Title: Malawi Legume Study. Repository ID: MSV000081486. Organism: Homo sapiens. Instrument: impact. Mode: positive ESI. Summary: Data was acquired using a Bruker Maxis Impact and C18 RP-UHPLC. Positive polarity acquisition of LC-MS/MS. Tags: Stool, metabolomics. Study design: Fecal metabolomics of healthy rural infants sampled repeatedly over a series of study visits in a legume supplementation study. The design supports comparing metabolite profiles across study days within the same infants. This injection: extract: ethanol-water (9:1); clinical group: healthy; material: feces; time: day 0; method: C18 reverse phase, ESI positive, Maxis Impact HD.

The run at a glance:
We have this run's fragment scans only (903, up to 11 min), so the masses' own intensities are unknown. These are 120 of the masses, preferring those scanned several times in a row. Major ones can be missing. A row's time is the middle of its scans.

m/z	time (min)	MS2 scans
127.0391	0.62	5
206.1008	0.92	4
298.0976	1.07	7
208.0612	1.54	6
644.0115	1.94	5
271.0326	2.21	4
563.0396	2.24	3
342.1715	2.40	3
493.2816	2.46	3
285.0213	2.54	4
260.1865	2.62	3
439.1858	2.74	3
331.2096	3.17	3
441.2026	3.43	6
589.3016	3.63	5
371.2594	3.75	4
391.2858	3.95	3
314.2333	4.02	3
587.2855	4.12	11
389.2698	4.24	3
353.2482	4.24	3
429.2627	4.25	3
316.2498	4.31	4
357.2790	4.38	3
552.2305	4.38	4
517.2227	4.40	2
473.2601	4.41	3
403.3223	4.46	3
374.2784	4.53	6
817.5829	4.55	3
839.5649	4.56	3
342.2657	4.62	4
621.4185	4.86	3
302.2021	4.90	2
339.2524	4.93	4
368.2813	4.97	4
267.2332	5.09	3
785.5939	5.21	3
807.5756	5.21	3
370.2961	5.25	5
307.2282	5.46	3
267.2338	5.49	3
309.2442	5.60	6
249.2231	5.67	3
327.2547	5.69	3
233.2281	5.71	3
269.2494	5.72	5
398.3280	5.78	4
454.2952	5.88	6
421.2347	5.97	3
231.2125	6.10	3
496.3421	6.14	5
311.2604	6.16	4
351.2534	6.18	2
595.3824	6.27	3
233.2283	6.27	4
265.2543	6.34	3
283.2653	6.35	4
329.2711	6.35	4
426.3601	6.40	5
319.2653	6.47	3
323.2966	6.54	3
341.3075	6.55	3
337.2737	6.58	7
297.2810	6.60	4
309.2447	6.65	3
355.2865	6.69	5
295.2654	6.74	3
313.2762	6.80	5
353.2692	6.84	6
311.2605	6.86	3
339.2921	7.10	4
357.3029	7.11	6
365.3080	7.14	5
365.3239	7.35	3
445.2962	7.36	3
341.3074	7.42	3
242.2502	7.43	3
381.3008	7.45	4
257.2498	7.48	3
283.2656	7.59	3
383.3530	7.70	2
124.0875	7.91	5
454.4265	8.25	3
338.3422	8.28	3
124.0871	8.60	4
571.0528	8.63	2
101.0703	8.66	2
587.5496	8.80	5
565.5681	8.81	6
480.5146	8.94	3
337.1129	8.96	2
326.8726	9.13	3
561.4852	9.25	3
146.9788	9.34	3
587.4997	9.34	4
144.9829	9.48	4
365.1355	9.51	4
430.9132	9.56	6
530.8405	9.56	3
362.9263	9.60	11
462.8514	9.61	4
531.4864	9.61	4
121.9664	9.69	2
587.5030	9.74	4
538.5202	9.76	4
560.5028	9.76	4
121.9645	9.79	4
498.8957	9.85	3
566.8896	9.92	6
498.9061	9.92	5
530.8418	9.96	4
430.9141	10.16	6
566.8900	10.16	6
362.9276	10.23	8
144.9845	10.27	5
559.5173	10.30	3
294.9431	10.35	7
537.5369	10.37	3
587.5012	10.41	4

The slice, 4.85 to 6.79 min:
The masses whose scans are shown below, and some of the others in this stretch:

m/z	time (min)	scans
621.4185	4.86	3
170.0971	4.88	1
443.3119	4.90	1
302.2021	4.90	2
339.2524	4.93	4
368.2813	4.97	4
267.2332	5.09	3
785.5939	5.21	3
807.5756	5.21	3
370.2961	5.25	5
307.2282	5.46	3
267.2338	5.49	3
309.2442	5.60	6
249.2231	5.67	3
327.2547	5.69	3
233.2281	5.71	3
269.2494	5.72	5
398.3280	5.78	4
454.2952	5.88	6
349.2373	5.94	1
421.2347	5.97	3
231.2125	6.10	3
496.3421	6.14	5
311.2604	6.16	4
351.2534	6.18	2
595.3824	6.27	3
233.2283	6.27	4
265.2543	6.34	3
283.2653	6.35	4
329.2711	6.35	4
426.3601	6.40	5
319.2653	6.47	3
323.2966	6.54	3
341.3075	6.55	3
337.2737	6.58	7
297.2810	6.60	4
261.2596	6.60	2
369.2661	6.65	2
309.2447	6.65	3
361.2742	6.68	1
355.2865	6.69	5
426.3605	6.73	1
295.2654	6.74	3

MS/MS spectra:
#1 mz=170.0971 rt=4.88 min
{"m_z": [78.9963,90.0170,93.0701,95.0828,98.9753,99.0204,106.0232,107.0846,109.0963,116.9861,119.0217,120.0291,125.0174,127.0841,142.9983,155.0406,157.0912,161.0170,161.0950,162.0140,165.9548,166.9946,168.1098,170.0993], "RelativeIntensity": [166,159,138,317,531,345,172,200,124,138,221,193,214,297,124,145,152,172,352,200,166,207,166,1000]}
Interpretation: No confident formula. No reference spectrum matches.

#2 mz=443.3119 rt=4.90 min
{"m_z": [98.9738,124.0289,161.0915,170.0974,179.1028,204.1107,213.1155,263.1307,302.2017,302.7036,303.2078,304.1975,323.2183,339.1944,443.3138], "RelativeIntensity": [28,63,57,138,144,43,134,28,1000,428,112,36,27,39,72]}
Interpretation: Low-mass fragments fit 170.0974 C12H12N+, 161.0915 C6H13N2O3+. No confident formula. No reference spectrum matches.

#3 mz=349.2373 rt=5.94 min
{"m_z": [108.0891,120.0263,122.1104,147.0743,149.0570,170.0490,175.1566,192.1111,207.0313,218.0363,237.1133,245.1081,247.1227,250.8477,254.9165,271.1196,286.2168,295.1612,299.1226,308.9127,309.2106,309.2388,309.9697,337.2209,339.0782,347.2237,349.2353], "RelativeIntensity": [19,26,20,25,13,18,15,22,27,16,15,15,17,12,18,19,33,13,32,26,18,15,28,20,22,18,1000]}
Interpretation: Tentative composition C21H33O4+. This scan alone may not settle the call.

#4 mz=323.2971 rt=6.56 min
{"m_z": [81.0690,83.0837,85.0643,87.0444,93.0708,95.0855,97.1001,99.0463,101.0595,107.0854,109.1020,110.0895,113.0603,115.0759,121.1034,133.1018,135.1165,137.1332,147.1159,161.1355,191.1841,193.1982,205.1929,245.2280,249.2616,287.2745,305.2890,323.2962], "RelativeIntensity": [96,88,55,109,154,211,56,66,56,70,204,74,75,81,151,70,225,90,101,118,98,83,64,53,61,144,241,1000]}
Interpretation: Tentative composition C21H39O2+. This scan alone may not settle the call. Estimated probability 0.73.
Peaks:
323.2962 = precursor
287.2745 = C21H35+ (2 H2O lost)
245.2280 = C18H29+
147.1159 = C11H15+
137.1332 = C10H17+ (C11H22O2 lost)
135.1165 = C10H15+ (C11H24O2 lost)
133.1018 = C10H13+
115.0759 = C6H11O2+
113.0603 = C6H9O2+
109.1020 = C8H13+
107.0854 = C8H11+
101.0595 = C5H9O2+
97.1001 = C7H13+
95.0855 = C7H11+
93.0708 = C7H9+
87.0444 = C4H7O2+
85.0643 = C5H9O+
81.0690 = C6H9+

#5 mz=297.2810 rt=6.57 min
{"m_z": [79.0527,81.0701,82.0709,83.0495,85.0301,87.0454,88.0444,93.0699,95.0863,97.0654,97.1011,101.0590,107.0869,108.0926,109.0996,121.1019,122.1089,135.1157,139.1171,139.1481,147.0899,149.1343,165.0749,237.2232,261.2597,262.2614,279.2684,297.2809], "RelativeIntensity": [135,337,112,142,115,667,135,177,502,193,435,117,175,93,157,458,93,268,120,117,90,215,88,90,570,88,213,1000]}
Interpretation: Tentative composition C19H37O2+. Estimated probability 0.84.
Peaks:
297.2809 = precursor
279.2684 = C19H35O+ (H2O lost)
261.2597 = C19H33+ (2 H2O lost)
237.2232 = C16H29O+ (C3H8O lost)
139.1481 = C10H19+ (C9H18O2 lost)
135.1157 = C10H15+
121.1019 = C9H13+
107.0869 = C8H11+
101.0590 = C5H9O2+ (C14H28 lost)
97.1011 = C7H13+
97.0654 = C6H9O+
95.0863 = C7H11+
93.0699 = C7H9+
87.0454 = C4H7O2+
83.0495 = C5H7O+
81.0701 = C6H9+

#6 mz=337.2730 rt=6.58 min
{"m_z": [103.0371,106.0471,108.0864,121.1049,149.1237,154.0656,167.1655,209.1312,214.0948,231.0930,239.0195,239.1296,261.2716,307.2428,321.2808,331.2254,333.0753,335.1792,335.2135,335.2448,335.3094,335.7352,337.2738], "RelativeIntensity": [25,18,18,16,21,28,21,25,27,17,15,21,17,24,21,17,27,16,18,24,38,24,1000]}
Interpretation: Tentative composition C21H37O3+. This scan alone may not settle the call.

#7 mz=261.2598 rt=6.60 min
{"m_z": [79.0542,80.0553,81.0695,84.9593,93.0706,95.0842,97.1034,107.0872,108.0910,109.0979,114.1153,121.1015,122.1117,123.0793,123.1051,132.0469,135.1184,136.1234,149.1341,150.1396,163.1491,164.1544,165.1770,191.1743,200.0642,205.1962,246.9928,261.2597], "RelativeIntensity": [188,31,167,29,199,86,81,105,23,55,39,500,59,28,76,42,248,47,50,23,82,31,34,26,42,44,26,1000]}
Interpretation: The ion is C19H33+. This scan alone may not settle the call. Estimated probability 0.91.
Peaks:
261.2597 = precursor
205.1962 = C15H25+ (C4H8 lost)
163.1491 = C12H19+ (C7H14 lost)
121.1015 = C9H13+ (C10H20 lost)
93.0706 = C7H9+ (C12H24 lost)
81.0695 = C6H9+ (C13H24 lost)
79.0542 = C6H7+ (C13H26 lost)

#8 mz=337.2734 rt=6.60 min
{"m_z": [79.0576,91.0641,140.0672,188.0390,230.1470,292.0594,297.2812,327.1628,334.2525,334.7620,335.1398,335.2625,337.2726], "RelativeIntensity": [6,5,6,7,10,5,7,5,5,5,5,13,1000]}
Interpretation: Tentative composition C21H37O3+. This scan alone may not settle the call.

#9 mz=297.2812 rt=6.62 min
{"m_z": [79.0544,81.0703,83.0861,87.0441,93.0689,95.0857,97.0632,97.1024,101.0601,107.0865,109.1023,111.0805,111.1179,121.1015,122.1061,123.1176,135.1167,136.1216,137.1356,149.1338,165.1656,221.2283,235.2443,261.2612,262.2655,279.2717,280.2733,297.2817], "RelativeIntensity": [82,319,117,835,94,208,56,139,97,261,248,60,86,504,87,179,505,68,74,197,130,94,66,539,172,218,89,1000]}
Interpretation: Likely formula C19H36O2 ([M+H]+, ion C19H37O2+). Estimated probability 0.80.
Peaks:
297.2817 = precursor
221.2283 = C16H29+ (C3H8O2 lost)
149.1338 = C11H17+
135.1167 = C10H15+
123.1176 = C9H15+ (C10H22O2 lost)
121.1015 = C9H13+
111.1179 = C8H15+ (C11H22O2 lost)
111.0805 = C7H11O+ (C12H26O lost)
109.1023 = C8H13+ (C11H24O2 lost)
107.0865 = C8H11+
101.0601 = C5H9O2+ (C14H28 lost)
97.1024 = C7H13+
95.0857 = C7H11+
93.0689 = C7H9+
87.0441 = C4H7O2+
83.0861 = C6H11+
81.0703 = C6H9+
79.0544 = C6H7+

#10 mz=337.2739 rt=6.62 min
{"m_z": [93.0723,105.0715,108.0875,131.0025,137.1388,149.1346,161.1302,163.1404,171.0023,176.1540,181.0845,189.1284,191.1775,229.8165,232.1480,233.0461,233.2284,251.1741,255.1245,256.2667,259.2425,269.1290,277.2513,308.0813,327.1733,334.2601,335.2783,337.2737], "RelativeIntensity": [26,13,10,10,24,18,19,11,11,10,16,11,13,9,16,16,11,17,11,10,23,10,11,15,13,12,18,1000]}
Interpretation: Tentative composition C21H37O3+.

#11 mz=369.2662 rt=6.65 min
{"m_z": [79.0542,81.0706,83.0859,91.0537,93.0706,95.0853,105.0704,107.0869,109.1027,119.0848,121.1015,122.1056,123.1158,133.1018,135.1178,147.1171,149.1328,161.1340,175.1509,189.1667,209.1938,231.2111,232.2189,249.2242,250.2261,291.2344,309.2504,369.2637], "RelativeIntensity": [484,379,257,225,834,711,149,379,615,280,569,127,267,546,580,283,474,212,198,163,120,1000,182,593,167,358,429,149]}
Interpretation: Likely formula C21H36O5 ([M+H]+, ion C21H37O5+). Estimated probability 0.76.
Peaks:
369.2637 = precursor
231.2111 = C17H27+ (C4H10O5 lost)
149.1328 = C11H17+
147.1171 = C11H15+
135.1178 = C10H15+
133.1018 = C10H13+
123.1158 = C9H15+
121.1015 = C9H13+
119.0848 = C9H11+
107.0869 = C8H11+
105.0704 = C8H9+
95.0853 = C7H11+
93.0706 = C7H9+
91.0537 = C7H7+
83.0859 = C6H11+
81.0706 = C6H9+
79.0542 = C6H7+
Candidates for C21H36O5 [M+H]+, with the chance of each:
1,4r-diacetoxy-2r-hydroxy-n-heptadec-16-yne, C#CCCCCCCCCCCCC(CC(O)COC(C)=O)OC(C)=O, p=0.14
none of these, p=0.86

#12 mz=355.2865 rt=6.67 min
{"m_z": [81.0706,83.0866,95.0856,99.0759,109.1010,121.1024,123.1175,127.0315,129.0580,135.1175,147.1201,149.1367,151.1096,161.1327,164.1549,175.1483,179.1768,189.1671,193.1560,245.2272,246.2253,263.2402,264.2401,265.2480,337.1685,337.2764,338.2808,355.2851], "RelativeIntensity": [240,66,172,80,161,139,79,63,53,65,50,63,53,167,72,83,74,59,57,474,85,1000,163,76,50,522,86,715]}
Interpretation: The ion is C21H39O4+. Estimated probability 1.00. Likely class: Fatty Acyls.
Peaks:
355.2851 = precursor
337.2764 = C21H37O3+ (H2O lost)
245.2272 = C18H29+
175.1483 = C13H19+
161.1327 = C12H17+
135.1175 = C10H15+
123.1175 = C9H15+
121.1024 = C9H13+
109.1010 = C8H13+
95.0856 = C7H11+
83.0866 = C6H11+
81.0706 = C6H9+

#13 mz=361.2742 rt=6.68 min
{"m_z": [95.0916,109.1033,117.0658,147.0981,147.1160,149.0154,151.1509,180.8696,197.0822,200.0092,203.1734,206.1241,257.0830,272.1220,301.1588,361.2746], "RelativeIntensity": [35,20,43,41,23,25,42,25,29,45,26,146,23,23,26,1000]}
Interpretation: Tentative composition C23H37O3+. Another ion of the same compound would help confirm this.

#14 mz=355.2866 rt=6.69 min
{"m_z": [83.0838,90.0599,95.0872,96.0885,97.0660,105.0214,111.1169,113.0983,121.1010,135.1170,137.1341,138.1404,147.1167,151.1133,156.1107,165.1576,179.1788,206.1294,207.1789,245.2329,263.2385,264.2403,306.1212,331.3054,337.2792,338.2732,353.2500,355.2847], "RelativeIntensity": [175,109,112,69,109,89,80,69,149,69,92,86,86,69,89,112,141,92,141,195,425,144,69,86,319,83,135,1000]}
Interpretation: A weak lead: MG 18:2, C21H38O4, [M+H]+.

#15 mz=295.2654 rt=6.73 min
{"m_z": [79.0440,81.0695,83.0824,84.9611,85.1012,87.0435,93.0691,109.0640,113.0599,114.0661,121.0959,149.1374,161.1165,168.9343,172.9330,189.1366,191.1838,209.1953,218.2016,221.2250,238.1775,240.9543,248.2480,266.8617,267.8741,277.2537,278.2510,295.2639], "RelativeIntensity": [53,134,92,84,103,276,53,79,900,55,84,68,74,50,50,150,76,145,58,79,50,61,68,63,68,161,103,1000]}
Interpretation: The ion is C19H35O2+. This scan alone may not settle the call. Estimated probability 0.94.
Peaks:
295.2639 = precursor
277.2537 = C19H33O+ (H2O lost)
221.2250 = C16H29+ (C3H6O2 lost)
113.0599 = C6H9O2+ (C13H26 lost)
109.0640 = C7H9O+ (C12H26O lost)
93.0691 = C7H9+
87.0435 = C4H7O2+
85.1012 = C6H13+
81.0695 = C6H9+
Candidates for C19H34O2 [M+H]+, with the chance of each:
butan-2-yl (2E,4E)-3,7,11-trimethyldodeca-2,4-dienoate, CCC(C)OC(=O)C=C(C)C=CCC(C)CCCC(C)C, p=0.06
2-methylpropyl (2E,4E)-3,7,11-trimethyldodeca-2,4-dienoate, CC(C=CCC(C)CCCC(C)C)=CC(=O)OCC(C)C, p=0.03
propan-2-yl 3,8,12-trimethyltrideca-2,4-dienoate, CC(C=CCCC(C)CCCC(C)C)=CC(=O)OC(C)C, p=0.03
none of these, p=0.88

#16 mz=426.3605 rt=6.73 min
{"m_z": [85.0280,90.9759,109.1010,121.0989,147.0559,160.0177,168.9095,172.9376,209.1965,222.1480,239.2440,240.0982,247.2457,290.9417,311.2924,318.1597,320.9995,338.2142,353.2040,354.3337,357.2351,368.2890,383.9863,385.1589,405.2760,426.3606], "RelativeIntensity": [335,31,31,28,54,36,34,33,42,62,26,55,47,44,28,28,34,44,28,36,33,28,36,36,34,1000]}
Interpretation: The ion is C25H48NO4+. This scan alone may not settle the call.

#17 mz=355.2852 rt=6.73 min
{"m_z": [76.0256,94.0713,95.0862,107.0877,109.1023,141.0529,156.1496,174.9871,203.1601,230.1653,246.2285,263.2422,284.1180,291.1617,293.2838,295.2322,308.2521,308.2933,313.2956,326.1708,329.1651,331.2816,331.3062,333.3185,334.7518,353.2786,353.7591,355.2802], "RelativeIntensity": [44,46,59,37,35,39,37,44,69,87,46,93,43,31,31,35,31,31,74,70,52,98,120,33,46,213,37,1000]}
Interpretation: Low-mass fragments fit 109.1023 C8H13+, 95.0862 C7H11+. No confident formula. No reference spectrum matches.

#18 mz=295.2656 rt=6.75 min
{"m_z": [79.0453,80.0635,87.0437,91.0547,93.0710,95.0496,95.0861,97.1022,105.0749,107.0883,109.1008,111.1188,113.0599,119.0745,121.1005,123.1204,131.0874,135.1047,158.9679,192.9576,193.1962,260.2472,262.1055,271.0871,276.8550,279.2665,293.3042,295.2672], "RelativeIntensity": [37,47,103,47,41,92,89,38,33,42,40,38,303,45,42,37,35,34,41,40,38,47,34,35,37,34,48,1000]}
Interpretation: Ranked ion formulas (unconfirmed): C19H35O2+, score 0.82. If C19H35O2+: peaks explained: 193.1962 C14H25+, 121.1005 C9H13+, 113.0599 C6H9O2+, 109.1008 C8H13+, 97.1022 C7H13+, 95.0861 C7H11+, 95.0496 C6H7O+, 93.0710 C7H9+, 91.0547 C7H7+, 87.0437 C4H7O2+. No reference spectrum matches.

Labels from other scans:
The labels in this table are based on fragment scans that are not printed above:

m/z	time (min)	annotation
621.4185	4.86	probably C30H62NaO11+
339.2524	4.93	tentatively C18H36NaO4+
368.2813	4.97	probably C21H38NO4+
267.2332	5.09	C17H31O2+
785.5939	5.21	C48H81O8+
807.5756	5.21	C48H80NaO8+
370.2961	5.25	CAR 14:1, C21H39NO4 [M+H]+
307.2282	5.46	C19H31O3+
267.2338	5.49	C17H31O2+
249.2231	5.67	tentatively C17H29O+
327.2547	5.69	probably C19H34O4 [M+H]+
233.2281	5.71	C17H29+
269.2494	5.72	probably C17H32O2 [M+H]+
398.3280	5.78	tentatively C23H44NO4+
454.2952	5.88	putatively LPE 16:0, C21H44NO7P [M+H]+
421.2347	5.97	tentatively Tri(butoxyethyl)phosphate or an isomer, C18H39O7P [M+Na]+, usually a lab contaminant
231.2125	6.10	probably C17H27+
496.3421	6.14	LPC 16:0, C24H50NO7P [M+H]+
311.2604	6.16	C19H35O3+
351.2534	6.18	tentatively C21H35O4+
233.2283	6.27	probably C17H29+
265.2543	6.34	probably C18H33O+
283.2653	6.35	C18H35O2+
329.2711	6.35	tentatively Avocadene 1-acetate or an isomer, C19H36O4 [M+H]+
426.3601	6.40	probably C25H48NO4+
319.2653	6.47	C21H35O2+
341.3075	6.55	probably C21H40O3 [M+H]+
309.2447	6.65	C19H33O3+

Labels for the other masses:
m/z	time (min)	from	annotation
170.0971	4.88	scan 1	no label
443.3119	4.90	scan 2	no label
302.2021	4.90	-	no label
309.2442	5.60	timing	probably [M+H-H2O]+ of the molecule that gives 327.2547 (C19H34O4)
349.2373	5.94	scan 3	tentatively C21H33O4+
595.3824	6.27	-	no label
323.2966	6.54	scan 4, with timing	probably [M+H-H2O]+ of the molecule that gives 341.3075 (C21H40O3)
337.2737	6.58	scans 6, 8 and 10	tentatively C21H37O3+
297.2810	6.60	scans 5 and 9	probably C19H36O2 [M+H]+
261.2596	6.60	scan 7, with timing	probably [M+H-2H2O]+ of the molecule that gives 297.2810 (C19H36O2)
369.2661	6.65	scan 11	probably C21H36O5 [M+H]+
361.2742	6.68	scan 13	tentatively C23H37O3+
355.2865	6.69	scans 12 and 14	tentatively MG 18:2, C21H38O4 [M+H]+
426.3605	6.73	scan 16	probably C25H48NO4+
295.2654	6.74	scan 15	probably C19H35O2+

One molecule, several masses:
- At 5.69 min, 2 masses probably come from one molecule, C19H34O4: 327.2547 [M+H]+ and 309.2442 [M+H-H2O]+.
- At 6.55 min, 2 masses probably come from one molecule, C21H40O3: 341.3075 [M+H]+ and 323.2966 [M+H-H2O]+.
- At 6.60 min, 2 masses probably come from one molecule, C19H36O2: 297.2810 [M+H]+ and 261.2596 [M+H-2H2O]+.